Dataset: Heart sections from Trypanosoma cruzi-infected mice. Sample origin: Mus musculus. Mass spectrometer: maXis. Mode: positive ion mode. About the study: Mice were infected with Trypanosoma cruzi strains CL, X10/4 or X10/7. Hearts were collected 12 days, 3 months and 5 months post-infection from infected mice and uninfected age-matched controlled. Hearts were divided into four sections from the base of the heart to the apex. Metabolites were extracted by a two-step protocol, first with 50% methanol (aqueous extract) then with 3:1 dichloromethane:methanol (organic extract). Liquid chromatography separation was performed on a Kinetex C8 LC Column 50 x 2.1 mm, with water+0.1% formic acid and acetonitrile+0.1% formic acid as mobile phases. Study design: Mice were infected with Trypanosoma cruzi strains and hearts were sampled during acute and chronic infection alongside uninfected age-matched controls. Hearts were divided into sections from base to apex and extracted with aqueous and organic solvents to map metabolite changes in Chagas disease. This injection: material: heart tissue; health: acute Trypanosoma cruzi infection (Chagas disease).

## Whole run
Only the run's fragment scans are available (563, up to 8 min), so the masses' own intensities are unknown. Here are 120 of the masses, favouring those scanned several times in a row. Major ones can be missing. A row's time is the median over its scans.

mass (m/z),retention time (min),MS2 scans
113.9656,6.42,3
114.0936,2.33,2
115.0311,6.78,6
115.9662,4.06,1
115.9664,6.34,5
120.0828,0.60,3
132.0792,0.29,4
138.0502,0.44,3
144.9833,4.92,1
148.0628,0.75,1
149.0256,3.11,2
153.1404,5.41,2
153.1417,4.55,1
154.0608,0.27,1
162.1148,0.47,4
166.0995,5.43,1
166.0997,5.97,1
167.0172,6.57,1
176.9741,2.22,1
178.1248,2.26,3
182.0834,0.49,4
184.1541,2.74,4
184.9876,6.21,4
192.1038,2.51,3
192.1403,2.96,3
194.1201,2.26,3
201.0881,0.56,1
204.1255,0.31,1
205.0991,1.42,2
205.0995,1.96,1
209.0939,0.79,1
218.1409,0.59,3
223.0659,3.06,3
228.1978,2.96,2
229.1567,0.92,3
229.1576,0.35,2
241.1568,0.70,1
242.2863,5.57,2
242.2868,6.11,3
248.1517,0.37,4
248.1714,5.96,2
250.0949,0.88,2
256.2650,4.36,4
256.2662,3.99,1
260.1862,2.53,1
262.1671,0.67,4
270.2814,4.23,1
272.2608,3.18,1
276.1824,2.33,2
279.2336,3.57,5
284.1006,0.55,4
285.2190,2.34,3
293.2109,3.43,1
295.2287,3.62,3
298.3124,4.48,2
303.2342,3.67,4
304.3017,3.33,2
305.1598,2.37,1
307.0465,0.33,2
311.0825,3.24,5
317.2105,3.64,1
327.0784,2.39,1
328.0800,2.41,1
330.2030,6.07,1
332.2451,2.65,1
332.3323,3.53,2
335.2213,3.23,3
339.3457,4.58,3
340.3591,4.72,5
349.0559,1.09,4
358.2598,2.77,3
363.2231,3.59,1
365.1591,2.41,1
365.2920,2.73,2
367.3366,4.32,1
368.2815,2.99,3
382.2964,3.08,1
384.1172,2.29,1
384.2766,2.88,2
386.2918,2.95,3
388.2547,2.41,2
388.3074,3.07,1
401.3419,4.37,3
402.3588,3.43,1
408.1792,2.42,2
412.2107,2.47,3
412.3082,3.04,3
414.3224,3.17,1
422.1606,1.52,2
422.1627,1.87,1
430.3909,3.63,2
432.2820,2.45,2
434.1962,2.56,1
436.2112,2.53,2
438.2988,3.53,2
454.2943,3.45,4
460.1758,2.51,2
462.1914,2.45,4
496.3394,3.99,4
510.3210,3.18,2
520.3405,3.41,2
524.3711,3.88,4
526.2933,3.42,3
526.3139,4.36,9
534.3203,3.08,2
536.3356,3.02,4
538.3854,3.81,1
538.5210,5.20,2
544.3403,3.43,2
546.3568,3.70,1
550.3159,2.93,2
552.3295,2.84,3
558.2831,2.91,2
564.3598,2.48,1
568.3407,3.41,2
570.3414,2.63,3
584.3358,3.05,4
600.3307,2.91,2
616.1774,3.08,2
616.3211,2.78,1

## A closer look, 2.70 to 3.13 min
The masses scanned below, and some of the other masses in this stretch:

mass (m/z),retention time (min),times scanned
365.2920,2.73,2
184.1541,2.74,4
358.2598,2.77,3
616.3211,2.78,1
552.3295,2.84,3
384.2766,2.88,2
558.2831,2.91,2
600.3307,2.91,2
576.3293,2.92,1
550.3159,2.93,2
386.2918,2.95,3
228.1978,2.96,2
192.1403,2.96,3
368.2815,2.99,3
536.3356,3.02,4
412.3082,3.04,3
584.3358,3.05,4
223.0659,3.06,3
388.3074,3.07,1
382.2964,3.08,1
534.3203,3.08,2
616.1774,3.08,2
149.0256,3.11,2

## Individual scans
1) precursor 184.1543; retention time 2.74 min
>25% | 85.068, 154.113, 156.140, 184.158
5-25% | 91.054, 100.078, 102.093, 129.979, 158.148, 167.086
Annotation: Likely inorganic or metal-containing ion. A better scan would help confirm this. Estimated probability 0.75.

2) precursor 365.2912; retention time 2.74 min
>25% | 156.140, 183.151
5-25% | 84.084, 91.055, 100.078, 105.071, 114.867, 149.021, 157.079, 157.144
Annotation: The ion is C20H37N4O2+. A better scan would help confirm this. Estimated probability 0.95.
Peak formulas, by exact mass:
  183.151: C10H19N2O+ (C10H18N2O lost)
  156.140: C9H18NO+
  105.071: C8H9+
  91.055: C7H7+

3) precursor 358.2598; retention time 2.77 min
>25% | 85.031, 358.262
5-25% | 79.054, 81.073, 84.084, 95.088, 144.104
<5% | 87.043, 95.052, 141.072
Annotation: The ion is C19H36NO5+. A better scan would help confirm this. Some main peaks are unassigned, so the spectrum may be mixed.

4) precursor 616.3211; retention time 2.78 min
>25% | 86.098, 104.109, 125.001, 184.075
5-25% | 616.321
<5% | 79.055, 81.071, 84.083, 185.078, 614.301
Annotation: Tentatively the lipid LPC 22:6;O3 (C30H50NO10P, [M+H]+). Estimated probability 0.65.
Peak formulas, by exact mass:
  616.321: precursor
  125.001: C2H6O4P+
  104.109: C5H14NO+

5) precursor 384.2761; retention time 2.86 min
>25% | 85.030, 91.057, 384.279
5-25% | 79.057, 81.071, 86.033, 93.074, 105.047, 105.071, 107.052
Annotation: Best ion formula, uncertain: C21H38NO5+. Some main peaks are unassigned, so the spectrum may be mixed.

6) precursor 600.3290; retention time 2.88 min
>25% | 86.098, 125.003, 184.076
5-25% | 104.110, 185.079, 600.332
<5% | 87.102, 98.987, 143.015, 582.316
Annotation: Likely formula C30H50NO9P ([M+H]+, ion C30H51NO9P+). Estimated probability 0.72.
Peak formulas, by exact mass:
  600.332: precursor
  184.076: C12H10NO+

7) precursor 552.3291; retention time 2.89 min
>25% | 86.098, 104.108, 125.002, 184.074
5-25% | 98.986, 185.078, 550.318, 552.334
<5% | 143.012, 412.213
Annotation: Tentatively the lipid PC 18:1;O (C26H50NO9P, [M+H]+). Estimated probability 0.75.
Peak formulas, by exact mass:
  552.334: precursor
  104.108: C5H14NO+

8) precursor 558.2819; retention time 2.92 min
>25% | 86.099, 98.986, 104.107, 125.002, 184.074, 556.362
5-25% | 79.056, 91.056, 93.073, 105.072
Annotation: Small ions: 104.107 C5H14NO+.

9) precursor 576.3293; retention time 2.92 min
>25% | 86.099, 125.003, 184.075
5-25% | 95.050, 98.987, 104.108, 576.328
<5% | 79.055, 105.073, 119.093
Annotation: Likely formula C28H50NO9P ([M+H]+, ion C28H51NO9P+). Estimated probability 0.93.
Peak formulas, by exact mass:
  576.328: precursor
  104.108: C5H14NO+
  95.050: C6H7O+

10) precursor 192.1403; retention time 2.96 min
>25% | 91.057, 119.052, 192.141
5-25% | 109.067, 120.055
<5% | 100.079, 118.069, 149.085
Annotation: The ion is C12H18NO+. A better scan would help confirm this. Some main peaks are unassigned, so the spectrum may be mixed.

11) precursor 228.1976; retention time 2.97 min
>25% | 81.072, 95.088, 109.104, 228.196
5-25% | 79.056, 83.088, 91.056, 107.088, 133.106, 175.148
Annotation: The ion is C13H26NO2+. A better scan would help confirm this. Some main peaks are unassigned, so the spectrum may be mixed.

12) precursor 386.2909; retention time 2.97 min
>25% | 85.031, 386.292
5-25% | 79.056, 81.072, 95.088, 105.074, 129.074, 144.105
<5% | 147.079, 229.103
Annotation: Best ion formula, uncertain: C21H40NO5+. A better scan would help confirm this. Some main peaks are unassigned, so the spectrum may be mixed.

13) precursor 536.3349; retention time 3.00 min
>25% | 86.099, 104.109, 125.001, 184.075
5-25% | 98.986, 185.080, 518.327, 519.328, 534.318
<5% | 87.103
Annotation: Likely formula C26H50NO8P ([M+H]+, ion C26H51NO8P+). Estimated probability 0.99.
Peak formulas, by exact mass:
  518.327: C26H49NO7P+ (H2O lost)
  125.001: C2H6O4P+

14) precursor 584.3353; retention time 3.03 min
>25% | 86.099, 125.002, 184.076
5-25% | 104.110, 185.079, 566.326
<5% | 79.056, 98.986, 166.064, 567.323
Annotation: Tentatively the lipid LPC 22:6;O (C30H50NO8P, [M+H]+). Estimated probability 0.58.
Peak formulas, by exact mass:
  566.326: C30H49NO7P+ (H2O lost)
  184.076: C12H10NO+

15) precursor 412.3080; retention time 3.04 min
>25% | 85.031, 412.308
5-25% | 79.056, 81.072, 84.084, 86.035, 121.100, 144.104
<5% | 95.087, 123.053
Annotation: The ion is C23H42NO5+. A better scan would help confirm this. Some main peaks are unassigned, so the spectrum may be mixed.

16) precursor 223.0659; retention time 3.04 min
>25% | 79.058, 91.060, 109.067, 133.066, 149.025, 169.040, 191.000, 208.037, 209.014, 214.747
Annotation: Best ion formula, uncertain: C9H19S3+. A better scan would help confirm this. Some main peaks are unassigned, so the spectrum may be mixed.

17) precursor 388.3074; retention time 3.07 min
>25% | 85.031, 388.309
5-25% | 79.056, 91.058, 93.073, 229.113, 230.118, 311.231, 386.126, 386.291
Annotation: The ion is C21H42NO5+. A better scan would help confirm this. Some main peaks are unassigned, so the spectrum may be mixed.

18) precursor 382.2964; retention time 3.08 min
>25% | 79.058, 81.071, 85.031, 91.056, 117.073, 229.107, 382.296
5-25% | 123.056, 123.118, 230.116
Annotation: Best ion formula, uncertain: C22H40NO4+. Some main peaks are unassigned, so the spectrum may be mixed.

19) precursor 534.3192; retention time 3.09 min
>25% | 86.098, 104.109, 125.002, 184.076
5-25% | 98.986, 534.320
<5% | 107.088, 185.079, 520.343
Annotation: Probably PC 18:2, C26H48NO8P, as [M+H]+. A better scan would help confirm this. Estimated probability 0.82.
Peak formulas, by exact mass:
  534.320: precursor
  184.076: C12H10NO+

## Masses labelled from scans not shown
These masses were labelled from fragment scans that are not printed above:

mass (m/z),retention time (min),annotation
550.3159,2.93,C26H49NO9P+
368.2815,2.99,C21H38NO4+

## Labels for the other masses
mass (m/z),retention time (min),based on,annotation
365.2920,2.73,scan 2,probably C20H37N4O2+
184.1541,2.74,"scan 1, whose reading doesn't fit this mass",no label
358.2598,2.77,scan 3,probably C19H36NO5+ (the spectrum may be mixed)
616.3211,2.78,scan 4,"tentatively LPC 22:6;O3, C30H50NO10P [M+H]+"
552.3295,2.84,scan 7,"tentatively PC 18:1;O, C26H50NO9P [M+H]+"
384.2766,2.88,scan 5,tentatively C21H38NO5+ (the spectrum may be mixed)
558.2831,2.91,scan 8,no label
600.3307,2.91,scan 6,probably C30H50NO9P [M+H]+
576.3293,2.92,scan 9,probably C28H50NO9P [M+H]+
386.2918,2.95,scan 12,tentatively C21H40NO5+ (the spectrum may be mixed)
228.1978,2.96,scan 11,probably C13H26NO2+ (the spectrum may be mixed)
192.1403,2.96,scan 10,probably C12H18NO+ (the spectrum may be mixed)
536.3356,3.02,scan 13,probably C26H50NO8P [M+H]+
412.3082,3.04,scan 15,probably C23H42NO5+ (the spectrum may be mixed)
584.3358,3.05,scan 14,"tentatively LPC 22:6;O, C30H50NO8P [M+H]+"
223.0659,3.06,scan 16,tentatively C9H19S3+ (the spectrum may be mixed)
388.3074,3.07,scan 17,probably C21H42NO5+ (the spectrum may be mixed)
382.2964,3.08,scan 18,tentatively C22H40NO4+ (the spectrum may be mixed)
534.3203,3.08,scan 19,"likely PC 18:2, C26H48NO8P [M+H]+"
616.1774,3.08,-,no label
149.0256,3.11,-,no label